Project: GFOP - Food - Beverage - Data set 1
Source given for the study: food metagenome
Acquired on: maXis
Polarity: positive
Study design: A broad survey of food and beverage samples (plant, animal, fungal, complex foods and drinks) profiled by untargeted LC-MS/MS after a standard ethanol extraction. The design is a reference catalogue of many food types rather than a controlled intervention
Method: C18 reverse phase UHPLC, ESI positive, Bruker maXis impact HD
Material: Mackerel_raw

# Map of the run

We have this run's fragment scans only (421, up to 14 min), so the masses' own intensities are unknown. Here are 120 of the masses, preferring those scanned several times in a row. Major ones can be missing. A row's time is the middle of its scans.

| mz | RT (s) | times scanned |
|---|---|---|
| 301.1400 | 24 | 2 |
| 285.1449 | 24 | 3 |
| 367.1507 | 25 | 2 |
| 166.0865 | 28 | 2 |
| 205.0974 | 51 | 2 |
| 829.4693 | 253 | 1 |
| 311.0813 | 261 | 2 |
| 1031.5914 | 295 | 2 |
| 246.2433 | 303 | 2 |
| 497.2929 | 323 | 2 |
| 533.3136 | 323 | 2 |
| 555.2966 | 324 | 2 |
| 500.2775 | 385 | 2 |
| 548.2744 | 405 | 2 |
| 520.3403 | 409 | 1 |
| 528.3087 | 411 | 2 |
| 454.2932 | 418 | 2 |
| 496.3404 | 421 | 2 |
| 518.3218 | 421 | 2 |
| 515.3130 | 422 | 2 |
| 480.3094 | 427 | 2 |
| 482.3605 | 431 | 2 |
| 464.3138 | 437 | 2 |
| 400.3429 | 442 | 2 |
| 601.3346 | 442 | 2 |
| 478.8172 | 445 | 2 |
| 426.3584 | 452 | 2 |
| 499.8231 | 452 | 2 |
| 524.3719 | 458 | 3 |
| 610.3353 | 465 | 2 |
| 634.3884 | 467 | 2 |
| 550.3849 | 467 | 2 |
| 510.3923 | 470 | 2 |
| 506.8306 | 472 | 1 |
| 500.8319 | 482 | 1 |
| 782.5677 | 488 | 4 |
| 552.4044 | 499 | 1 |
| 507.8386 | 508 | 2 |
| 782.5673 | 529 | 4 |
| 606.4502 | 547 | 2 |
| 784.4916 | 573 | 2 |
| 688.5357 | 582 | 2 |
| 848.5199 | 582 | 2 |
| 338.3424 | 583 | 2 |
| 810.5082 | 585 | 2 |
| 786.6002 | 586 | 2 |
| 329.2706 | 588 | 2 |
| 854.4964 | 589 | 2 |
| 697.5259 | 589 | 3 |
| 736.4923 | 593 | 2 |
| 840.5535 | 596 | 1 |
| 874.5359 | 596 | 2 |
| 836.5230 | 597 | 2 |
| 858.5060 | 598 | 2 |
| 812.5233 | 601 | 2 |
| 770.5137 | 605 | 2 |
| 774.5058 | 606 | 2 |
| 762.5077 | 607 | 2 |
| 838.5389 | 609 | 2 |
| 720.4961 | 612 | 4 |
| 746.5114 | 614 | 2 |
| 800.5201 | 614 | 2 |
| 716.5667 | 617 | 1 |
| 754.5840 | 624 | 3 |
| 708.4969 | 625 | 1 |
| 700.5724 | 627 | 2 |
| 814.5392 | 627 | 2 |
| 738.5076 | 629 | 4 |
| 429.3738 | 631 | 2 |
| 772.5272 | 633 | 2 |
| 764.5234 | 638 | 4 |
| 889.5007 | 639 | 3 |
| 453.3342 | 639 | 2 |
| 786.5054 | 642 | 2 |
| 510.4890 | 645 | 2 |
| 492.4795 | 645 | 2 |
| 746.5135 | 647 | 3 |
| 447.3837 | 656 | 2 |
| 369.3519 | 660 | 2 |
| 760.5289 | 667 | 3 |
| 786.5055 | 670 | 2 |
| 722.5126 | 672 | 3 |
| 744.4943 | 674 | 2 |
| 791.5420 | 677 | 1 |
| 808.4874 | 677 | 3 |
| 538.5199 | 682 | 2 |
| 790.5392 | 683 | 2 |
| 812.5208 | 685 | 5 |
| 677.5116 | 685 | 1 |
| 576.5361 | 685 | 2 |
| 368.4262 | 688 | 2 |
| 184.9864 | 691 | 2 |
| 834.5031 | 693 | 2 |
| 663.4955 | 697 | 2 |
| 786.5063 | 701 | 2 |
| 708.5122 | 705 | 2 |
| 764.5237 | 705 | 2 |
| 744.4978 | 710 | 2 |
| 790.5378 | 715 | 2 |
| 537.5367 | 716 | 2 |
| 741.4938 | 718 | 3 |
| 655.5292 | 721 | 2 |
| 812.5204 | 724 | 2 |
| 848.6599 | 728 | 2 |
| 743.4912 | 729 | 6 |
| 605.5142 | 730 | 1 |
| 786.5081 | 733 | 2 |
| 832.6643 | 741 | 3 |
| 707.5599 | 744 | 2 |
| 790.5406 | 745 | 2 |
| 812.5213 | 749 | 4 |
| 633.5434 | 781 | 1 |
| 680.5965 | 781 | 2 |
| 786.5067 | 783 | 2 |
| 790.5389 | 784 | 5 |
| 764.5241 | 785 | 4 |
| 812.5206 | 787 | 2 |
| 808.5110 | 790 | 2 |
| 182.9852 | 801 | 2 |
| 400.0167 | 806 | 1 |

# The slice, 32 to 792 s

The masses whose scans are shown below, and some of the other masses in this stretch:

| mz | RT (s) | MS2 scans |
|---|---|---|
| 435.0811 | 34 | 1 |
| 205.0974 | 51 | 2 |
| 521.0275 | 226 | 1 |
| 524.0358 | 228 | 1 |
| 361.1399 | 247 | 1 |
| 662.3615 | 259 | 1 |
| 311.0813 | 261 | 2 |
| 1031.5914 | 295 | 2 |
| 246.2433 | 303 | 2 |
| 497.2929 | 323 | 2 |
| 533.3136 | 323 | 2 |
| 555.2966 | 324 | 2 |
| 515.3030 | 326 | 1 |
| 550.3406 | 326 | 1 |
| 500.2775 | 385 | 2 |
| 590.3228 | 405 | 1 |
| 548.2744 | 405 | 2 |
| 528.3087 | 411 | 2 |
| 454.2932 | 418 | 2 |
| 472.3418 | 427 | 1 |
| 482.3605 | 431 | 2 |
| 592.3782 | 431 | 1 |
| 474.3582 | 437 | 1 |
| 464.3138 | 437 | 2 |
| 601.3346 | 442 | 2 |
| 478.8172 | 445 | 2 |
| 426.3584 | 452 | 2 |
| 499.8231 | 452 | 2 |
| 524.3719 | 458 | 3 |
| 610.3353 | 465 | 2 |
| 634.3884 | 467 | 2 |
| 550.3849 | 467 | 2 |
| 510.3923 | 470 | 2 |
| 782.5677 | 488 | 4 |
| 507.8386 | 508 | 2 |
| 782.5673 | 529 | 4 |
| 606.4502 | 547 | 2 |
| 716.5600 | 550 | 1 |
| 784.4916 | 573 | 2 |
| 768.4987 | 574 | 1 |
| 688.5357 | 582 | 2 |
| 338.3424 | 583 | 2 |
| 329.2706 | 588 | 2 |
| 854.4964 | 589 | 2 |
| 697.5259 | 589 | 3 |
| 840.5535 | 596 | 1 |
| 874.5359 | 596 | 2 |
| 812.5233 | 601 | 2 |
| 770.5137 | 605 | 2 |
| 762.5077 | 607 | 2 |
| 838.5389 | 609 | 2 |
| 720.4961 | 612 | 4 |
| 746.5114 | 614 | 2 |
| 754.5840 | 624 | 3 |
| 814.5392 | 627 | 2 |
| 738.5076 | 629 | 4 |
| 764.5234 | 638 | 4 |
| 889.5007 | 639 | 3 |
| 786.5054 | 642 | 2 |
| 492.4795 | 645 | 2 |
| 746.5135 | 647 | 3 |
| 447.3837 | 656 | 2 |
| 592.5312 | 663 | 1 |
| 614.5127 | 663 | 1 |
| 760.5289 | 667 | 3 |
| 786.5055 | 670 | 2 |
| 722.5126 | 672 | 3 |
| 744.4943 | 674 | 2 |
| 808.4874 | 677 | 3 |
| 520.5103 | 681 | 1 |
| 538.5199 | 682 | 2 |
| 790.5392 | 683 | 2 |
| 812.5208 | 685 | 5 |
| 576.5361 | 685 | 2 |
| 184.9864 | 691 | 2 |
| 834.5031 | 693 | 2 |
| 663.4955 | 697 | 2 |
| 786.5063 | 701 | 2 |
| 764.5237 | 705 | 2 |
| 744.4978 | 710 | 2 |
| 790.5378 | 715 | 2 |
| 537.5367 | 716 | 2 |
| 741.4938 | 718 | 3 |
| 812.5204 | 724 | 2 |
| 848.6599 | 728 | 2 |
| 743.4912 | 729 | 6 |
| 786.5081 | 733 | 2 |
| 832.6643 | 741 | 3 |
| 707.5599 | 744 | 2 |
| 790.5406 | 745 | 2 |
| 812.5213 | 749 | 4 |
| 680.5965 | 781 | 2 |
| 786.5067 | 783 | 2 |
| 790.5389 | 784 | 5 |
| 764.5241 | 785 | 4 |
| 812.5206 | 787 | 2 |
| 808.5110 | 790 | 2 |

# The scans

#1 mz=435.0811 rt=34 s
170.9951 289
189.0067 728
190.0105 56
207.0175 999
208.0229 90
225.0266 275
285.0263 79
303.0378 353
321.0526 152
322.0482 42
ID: Likely metal adduct ion.

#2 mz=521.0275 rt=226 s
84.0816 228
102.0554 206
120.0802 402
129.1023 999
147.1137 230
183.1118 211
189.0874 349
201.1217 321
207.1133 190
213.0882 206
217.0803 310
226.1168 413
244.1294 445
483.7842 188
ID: Low-mass fragments fit 129.1023 C6H13N2O+, 120.0802 C8H10N+, 102.0554 C4H8NO2+, 84.0816 C5H10N+. Often a marker: 120.0802 (phenylalanine immonium), 84.0816 (lysine or pipecolate immonium); isomers are possible.

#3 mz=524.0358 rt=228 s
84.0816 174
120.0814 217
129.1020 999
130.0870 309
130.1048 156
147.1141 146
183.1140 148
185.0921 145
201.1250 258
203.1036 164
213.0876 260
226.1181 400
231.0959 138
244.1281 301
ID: Low-mass fragments fit 130.0870 C6H12NO2+, 120.0814 C8H10N+. Often a marker: 120.0814 (phenylalanine immonium); isomers are possible.

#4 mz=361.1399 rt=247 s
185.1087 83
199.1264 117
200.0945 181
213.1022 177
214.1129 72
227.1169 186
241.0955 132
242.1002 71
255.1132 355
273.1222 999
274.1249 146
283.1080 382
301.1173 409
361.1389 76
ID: Likely formula C18H20N2O6 ([M+H]+, ion C18H21N2O6+).
Possible structures for C18H20N2O6 [M+H]+ (probability): CC1=C(CCC(=O)O)C(=Cc2[nH]c(C=O)c(C)c2CCC(=O)O)NC1=O (in silico) 0.09 | Cc1c(-c2[nH]c(C=O)c(CCC(=O)O)c2C)[nH]c(C=O)c1CCC(=O)O (in silico) 0.03 | Cc1c(C=O)[nH]c(-c2[nH]c(C=O)c(C)c2CCC(=O)O)c1CCC(=O)O (in silico) 0.03 | not listed 0.85
Annotated peaks: m/z 200.0945 C12H12N2O+• | m/z 213.1022 C13H13N2O+ | m/z 241.0955 C11H15NO5+• | m/z 255.1132 C15H15N2O2+ | m/z 283.1080 C16H15N2O3+ (C2H6O3 lost) | m/z 301.1173 C16H17N2O4+ (C2H4O2 lost) | m/z 361.1389 C18H21N2O6+ (precursor)

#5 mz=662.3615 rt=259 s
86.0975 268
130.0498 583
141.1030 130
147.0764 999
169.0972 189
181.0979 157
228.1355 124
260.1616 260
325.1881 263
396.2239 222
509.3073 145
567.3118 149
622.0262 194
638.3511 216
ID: Low-mass fragments fit 147.0764 C5H11N2O3+, 141.1030 C7H13N2O+, 130.0498 C5H8NO3+.

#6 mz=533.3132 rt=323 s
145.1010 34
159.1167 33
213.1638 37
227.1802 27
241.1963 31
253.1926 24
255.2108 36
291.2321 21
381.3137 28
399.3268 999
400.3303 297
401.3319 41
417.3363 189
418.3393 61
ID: Ion formula C27H49O8S+; adduct and structure open.

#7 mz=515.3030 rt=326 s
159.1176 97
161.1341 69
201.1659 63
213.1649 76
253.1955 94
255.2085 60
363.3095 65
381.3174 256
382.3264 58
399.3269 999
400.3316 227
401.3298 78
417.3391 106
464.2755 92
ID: Best ion formula, uncertain: C27H47O7S+. Another ion of the same compound would help confirm this.

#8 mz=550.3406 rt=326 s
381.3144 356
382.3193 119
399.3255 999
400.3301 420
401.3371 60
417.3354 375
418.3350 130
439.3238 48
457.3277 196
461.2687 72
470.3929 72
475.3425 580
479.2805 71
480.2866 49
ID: Ion formula C27H52NO8S+; adduct and structure open. Another ion of the same compound would help confirm this.

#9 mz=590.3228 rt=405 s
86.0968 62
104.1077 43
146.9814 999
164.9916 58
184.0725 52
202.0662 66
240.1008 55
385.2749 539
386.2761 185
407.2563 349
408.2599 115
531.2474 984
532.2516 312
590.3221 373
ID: A weak lead: LPC 22:6, C30H50NO7P, [M+Na]+.
Annotated peaks: m/z 86.0968 C5H12N+ | m/z 104.1077 C5H14NO+ | m/z 146.9814 C2H5NaO4P+ | m/z 164.9916 C2H7NaO5P+ | m/z 202.0662 C15H8N+ | m/z 385.2749 C25H37O3+ | m/z 531.2474 C27H41NaO7P+ (C3H9N lost)

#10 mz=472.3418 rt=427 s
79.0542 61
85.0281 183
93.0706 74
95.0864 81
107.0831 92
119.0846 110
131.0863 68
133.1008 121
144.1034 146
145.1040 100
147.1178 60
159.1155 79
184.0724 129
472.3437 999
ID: Low-mass fragments fit 133.1008 C10H13+, 131.0863 C10H11+, 95.0864 C7H11+, 93.0706 C7H9+, 85.0281 C4H5O2+, 79.0542 C6H7+.

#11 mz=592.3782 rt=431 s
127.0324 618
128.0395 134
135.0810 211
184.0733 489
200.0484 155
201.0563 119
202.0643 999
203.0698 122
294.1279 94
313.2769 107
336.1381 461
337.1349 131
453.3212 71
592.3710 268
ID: Ranked ion formulas (unconfirmed): C32H54N3O5S+, score 0.13. Low-mass fragments fit 135.0810 C9H11O+.

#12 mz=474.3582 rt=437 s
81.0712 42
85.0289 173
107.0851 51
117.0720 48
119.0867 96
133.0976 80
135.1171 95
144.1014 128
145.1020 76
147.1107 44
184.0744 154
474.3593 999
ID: Low-mass fragments fit 145.1020 C11H13+, 135.1171 C10H15+, 133.0976 C5H13N2O2+, 107.0851 C8H11+, 85.0289 C4H5O2+.

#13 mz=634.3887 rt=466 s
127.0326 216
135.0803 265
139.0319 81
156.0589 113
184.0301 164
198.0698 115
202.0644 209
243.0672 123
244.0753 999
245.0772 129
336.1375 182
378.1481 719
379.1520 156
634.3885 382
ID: Ranked ion formulas (unconfirmed): C34H56N3O6S+, score 0.13.

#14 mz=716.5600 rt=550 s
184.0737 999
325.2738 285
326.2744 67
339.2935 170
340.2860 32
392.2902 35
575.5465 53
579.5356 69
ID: Best ion formula, uncertain: C40H79NO7P+. Class: Glycerophospholipids.
Annotated peaks: m/z 325.2738 C20H37O3+ | m/z 339.2935 C24H37N+• | m/z 579.5356 C37H71O4+

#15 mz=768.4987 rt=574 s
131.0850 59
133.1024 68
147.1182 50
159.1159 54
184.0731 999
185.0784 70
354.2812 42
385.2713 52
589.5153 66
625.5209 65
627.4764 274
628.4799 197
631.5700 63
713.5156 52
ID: Best ion formula, uncertain: C45H71NO7P+.
Annotated peaks: m/z 131.0850 C10H11+ | m/z 385.2713 C18H42O6P+ | m/z 625.5209 C41H69O4+

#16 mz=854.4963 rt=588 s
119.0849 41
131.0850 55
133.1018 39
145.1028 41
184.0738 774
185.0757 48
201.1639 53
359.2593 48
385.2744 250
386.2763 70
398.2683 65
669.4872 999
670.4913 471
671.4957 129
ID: Ion formula C48H73NO10P+; adduct and structure open.

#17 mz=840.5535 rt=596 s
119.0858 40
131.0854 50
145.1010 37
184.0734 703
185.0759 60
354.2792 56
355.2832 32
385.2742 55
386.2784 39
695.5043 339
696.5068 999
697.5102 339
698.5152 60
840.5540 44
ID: Best ion formula, uncertain: C49H79NO8P+.
Annotated peaks: m/z 131.0854 C10H11+ | m/z 354.2792 C24H36NO+ | m/z 385.2742 C25H37O3+ | m/z 840.5540 C49H79NO8P+ (precursor)

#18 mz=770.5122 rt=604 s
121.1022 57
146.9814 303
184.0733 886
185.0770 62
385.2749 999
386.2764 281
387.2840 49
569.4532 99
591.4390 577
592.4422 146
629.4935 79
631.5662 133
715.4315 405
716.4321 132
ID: Best ion formula, uncertain: C45H73NO7P+. Class: Glycerophospholipids.
Annotated peaks: m/z 121.1022 C9H13+ | m/z 385.2749 C25H37O3+ | m/z 629.4935 C43H65O3+

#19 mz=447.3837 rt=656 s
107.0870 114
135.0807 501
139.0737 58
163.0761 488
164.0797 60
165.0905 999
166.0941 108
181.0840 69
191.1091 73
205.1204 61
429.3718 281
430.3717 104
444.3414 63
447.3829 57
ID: Best ion formula, uncertain: C29H51O3+. Another ion of the same compound would help confirm this.
Annotated peaks: m/z 135.0807 C9H11O+ | m/z 163.0761 C10H11O2+ | m/z 165.0905 C10H13O2+ | m/z 429.3718 C29H49O2+ (H2O lost) | m/z 447.3829 C29H51O3+ (precursor)

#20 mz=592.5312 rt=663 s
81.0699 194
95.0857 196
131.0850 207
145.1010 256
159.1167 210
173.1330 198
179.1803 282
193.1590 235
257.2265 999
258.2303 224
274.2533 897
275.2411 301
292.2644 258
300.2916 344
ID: A weak lead: Cer 37:3;O3, C37H69NO4, [M+H]+.
Annotated peaks: m/z 81.0699 C6H9+ | m/z 95.0857 C7H11+ | m/z 131.0850 C10H11+ | m/z 145.1010 C11H13+ | m/z 159.1167 C12H15+ | m/z 173.1330 C13H17+ | m/z 179.1803 C13H23+ | m/z 193.1590 C13H21O+ | m/z 257.2265 C19H29+ | m/z 274.2533 C19H32N+ | m/z 292.2644 C19H34NO+

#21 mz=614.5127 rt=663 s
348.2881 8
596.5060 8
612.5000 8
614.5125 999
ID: Elutes with scan 20, and the two masses fit one molecule, C37H69NO4, as [M+H]+ there and [M+Na]+ here. So this ion is probably C37H69NNaO4+.

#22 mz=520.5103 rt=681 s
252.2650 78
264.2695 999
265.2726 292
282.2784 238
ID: Likely the lipid Cer 34:1;O2 (C34H67NO3, [M+H-H2O]+).
Annotated peaks: m/z 264.2695 C18H34N+ | m/z 282.2784 C18H36NO+

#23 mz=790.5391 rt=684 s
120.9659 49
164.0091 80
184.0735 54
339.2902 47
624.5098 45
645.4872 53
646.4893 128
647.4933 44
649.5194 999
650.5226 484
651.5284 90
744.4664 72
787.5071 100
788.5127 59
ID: Ion formula C45H77NO8P+; adduct and structure open. Class: Glycerophospholipids.
Annotated peaks: m/z 339.2902 C21H39O3+ | m/z 649.5194 C43H69O4+

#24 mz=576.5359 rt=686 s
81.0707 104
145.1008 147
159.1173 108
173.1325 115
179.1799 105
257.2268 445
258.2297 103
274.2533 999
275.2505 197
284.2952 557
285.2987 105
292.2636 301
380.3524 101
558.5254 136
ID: Likely formula C37H69NO3 ([M+H]+, ion C37H70NO3+). Class: Sphingolipids.
Annotated peaks: m/z 81.0707 C6H9+ | m/z 145.1008 C11H13+ | m/z 159.1173 C12H15+ | m/z 173.1325 C13H17+ | m/z 179.1799 C13H23+ | m/z 257.2268 C19H29+ | m/z 274.2533 C19H32N+ | m/z 284.2952 C18H38NO+ | m/z 292.2636 C19H34NO+ | m/z 380.3524 C24H46NO2+ | m/z 558.5254 C37H68NO2+ (H2O lost)

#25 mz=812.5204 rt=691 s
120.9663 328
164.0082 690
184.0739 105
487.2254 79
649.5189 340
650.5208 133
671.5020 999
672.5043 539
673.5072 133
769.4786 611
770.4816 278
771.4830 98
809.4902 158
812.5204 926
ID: Ion formula C45H76NNaO8P+; adduct and structure open. Class: Glycerophospholipids.
Annotated peaks: m/z 164.0082 C2H8NNaO4P+ | m/z 487.2254 C27H36O6P+ | m/z 769.4786 C43H71NaO8P+ (C2H5N lost) | m/z 812.5204 C45H76NNaO8P+ (precursor)

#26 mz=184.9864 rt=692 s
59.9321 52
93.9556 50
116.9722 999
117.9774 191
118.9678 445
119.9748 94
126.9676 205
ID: Likely inorganic or metal-containing ion.

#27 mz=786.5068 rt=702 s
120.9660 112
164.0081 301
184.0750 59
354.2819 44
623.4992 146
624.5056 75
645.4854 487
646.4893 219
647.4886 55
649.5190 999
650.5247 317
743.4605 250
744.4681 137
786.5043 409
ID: Best ion formula, uncertain: C43H74NNaO8P+. Class: Glycerophospholipids.
Annotated peaks: m/z 164.0081 C2H8NNaO4P+ | m/z 645.4854 C41H66NaO4+ | m/z 649.5190 C41H70NaO4+ | m/z 743.4605 C41H69NaO8P+ (C2H5N lost) | m/z 744.4681 C41H70NaO8P+• | m/z 786.5043 C43H74NNaO8P+ (precursor)

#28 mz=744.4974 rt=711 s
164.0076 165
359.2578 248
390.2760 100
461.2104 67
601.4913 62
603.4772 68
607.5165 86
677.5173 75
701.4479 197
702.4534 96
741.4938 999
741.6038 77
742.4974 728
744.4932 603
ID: Best ion formula, uncertain: C41H72NNaO7P+. Another ion of the same compound would help confirm this.

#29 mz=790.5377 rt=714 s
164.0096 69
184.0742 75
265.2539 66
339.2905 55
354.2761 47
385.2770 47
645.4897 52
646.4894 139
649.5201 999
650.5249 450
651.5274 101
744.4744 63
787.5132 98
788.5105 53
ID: Ion formula C45H77NO8P+; adduct and structure open. Class: Glycerophospholipids.
Annotated peaks: m/z 265.2539 C18H33O+ | m/z 339.2905 C21H39O3+ | m/z 354.2761 C17H41NO4P+ | m/z 645.4897 C43H65O4+ | m/z 649.5201 C43H69O4+

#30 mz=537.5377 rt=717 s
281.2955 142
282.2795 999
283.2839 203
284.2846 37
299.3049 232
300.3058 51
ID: Tentatively N-[2-(hexadecanoylamino)ethyl]hexadecanamide, CCCCCCCCCCCCCCCC(=O)NCCNC(=O)CCCCCCCCCCCCCCC or a related isomer (C34H68N2O2, [M+H]+). Class: Fatty Acyls.
Annotated peaks: m/z 281.2955 C18H37N2+ | m/z 282.2795 C18H36NO+ | m/z 299.3049 C18H39N2O+

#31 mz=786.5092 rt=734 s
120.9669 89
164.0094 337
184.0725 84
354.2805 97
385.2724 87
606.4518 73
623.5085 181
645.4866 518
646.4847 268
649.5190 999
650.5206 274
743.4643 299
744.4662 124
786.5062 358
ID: Best ion formula, uncertain: C43H74NNaO8P+. Class: Glycerophospholipids.
Annotated peaks: m/z 164.0094 C2H8NNaO4P+ | m/z 354.2805 C24H36NO+ | m/z 646.4847 C42H64NO4+ | m/z 649.5190 C41H70NaO4+ | m/z 743.4643 C41H69NaO8P+ (C2H5N lost) | m/z 786.5062 C43H74NNaO8P+ (precursor)

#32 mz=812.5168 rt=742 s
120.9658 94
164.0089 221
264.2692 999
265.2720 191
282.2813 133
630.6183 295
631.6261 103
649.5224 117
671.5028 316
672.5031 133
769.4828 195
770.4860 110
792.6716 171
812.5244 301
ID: Best ion formula, uncertain: C45H76NNaO8P+. This scan alone may not settle the call.
Annotated peaks: m/z 164.0089 C2H8NNaO4P+ | m/z 264.2692 C18H34N+ | m/z 649.5224 C43H69O4+ | m/z 770.4860 C43H72NaO8P+• | m/z 812.5244 C45H76NNaO8P+ (precursor)

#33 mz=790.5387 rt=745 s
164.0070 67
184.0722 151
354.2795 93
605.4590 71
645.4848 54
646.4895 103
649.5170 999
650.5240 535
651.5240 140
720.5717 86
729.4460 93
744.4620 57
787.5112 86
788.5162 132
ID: Ion formula C45H77NO8P+; adduct and structure open.

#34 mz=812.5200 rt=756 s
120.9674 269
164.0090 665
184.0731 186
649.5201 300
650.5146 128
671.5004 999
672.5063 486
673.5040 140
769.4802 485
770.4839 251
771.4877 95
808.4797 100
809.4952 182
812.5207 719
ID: Ion formula C45H76NNaO8P+; adduct and structure open.

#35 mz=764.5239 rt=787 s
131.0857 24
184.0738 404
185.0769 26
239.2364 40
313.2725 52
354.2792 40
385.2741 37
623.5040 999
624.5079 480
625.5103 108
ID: Ion formula C43H75NO8P+; adduct and structure open. Class: Glycerophospholipids.
Annotated peaks: m/z 354.2792 C24H36NO+ | m/z 623.5040 C41H67O4+

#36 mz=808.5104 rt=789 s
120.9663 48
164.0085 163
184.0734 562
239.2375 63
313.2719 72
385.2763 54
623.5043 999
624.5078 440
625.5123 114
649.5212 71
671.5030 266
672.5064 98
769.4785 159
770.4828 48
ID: Likely formula C44H74NO10P ([M+H]+, ion C44H75NO10P+). Class: Glycerophospholipids.
Annotated peaks: m/z 239.2375 C16H31O+ | m/z 649.5212 C43H69O4+ | m/z 671.5030 C38H72O7P+

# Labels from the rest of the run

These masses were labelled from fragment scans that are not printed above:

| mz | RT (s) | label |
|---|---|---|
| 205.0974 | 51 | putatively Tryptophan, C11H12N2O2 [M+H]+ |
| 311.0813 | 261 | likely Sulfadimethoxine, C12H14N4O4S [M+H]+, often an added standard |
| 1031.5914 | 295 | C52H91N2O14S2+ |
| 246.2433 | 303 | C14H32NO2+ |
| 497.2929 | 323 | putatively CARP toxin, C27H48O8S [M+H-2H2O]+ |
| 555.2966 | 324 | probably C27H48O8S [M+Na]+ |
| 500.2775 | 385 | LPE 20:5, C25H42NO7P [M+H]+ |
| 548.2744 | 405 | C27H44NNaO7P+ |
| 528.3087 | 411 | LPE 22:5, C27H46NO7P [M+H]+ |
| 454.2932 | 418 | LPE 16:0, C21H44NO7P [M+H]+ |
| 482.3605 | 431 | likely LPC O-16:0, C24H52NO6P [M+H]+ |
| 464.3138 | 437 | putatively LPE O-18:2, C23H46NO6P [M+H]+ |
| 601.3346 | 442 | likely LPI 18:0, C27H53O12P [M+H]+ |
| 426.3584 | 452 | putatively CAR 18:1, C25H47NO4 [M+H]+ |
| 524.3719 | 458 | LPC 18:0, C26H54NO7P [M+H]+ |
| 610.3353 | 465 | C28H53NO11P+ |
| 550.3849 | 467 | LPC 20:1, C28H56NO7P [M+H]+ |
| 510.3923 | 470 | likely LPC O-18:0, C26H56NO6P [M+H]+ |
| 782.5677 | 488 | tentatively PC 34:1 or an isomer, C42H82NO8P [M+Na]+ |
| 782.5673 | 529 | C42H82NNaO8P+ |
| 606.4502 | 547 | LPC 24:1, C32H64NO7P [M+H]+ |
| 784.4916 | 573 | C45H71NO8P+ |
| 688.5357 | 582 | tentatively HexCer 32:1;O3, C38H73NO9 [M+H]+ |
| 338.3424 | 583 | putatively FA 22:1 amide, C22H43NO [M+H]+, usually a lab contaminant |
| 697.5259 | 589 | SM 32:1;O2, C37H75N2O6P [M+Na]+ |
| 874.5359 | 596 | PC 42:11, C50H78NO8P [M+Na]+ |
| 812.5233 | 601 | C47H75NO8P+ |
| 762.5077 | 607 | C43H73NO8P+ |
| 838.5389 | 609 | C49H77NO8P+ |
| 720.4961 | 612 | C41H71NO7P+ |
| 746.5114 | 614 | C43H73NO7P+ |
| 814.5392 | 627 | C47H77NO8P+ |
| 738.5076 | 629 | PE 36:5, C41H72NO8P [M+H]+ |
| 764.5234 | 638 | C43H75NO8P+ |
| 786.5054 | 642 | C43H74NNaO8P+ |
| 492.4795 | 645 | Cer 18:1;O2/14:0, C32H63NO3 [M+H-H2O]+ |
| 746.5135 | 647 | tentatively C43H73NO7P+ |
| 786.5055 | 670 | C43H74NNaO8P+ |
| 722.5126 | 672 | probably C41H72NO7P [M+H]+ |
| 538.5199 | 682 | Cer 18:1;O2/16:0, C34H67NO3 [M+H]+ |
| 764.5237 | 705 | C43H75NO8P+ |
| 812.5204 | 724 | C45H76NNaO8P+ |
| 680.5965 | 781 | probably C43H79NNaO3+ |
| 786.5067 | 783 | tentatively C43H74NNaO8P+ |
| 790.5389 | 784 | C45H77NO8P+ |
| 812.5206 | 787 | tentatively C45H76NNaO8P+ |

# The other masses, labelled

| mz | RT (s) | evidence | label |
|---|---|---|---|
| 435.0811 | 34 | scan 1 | probably a metal adduct ion |
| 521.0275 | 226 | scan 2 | not assigned |
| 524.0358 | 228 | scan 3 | not assigned |
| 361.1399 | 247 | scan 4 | probably C18H20N2O6 [M+H]+ |
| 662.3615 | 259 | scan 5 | not assigned |
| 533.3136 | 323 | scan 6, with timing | probably [M+H]+ of the molecule that gives 497.2929 (putatively CARP toxin) |
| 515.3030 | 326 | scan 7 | tentatively C27H47O7S+ |
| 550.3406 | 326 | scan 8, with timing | probably [M+NH4]+ of the molecule that gives 555.2966 (C27H48O8S) |
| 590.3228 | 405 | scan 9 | tentatively LPC 22:6, C30H50NO7P [M+Na]+ |
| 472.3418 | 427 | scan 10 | not assigned |
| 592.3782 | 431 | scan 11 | not assigned |
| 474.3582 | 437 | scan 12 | not assigned |
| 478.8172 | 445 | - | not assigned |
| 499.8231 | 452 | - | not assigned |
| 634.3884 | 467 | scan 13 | not assigned |
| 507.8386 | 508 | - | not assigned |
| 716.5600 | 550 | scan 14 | tentatively C40H79NO7P+ |
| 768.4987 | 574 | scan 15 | tentatively C45H71NO7P+ |
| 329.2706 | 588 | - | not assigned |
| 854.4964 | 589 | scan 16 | probably C48H73NO10P+ |
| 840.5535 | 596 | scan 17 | tentatively C49H79NO8P+ |
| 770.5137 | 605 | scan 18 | tentatively C45H73NO7P+ |
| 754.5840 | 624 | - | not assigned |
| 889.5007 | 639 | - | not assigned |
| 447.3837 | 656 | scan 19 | tentatively C29H51O3+ |
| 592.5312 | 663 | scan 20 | tentatively Cer 37:3;O3, C37H69NO4 [M+H]+ |
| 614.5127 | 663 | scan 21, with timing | probably [M+Na]+ of the molecule that gives 592.5312 (tentatively Cer 37:3;O3) |
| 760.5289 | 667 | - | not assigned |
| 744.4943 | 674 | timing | probably [M+Na]+ of the molecule that gives 722.5126 (C41H72NO7P) |
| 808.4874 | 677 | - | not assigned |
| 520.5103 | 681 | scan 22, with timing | probably [M+H-H2O]+ of the molecule that gives 538.5199 (Cer 18:1;O2/16:0) |
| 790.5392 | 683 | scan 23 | C45H77NO8P+ |
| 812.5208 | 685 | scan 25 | C45H76NNaO8P+ |
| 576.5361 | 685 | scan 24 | probably C37H69NO3 [M+H]+ |
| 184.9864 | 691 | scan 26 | probably an inorganic or metal-containing ion |
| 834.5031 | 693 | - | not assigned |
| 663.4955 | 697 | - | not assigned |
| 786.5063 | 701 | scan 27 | tentatively C43H74NNaO8P+ |
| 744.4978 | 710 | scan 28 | tentatively C41H72NNaO7P+ |
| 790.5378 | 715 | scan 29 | C45H77NO8P+ |
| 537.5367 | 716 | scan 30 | tentatively N-[2-(hexadecanoylamino)ethyl]hexadecanamide or an isomer, C34H68N2O2 [M+H]+, usually a lab contaminant |
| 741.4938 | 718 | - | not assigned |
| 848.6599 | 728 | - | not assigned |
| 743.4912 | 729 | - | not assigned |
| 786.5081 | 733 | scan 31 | tentatively C43H74NNaO8P+ |
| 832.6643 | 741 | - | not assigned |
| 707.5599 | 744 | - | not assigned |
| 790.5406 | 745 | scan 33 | probably C45H77NO8P+ |
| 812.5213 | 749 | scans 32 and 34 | tentatively C45H76NNaO8P+ |
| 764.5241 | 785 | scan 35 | C43H75NO8P+ |
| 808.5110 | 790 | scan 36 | probably C44H74NO10P [M+H]+ |

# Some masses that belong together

- At 323 s, 2 masses probably come from one molecule, putatively CARP toxin (C27H48O8S): 497.2929 [M+H-2H2O]+ and 533.3136 [M+H]+.
- At 324 s, 2 masses probably come from one molecule, C27H48O8S: 555.2966 [M+Na]+ and 550.3406 [M+NH4]+.
- At 663 s, 2 masses probably come from one molecule, tentatively Cer 37:3;O3 (C37H69NO4): 592.5312 [M+H]+ and 614.5127 [M+Na]+.
- At 672 s, 2 masses probably come from one molecule, C41H72NO7P: 722.5126 [M+H]+ and 744.4943 [M+Na]+.
- At 682 s, 2 masses probably come from one molecule, Cer 18:1;O2/16:0 (C34H67NO3): 538.5199 [M+H]+ and 520.5103 [M+H-H2O]+.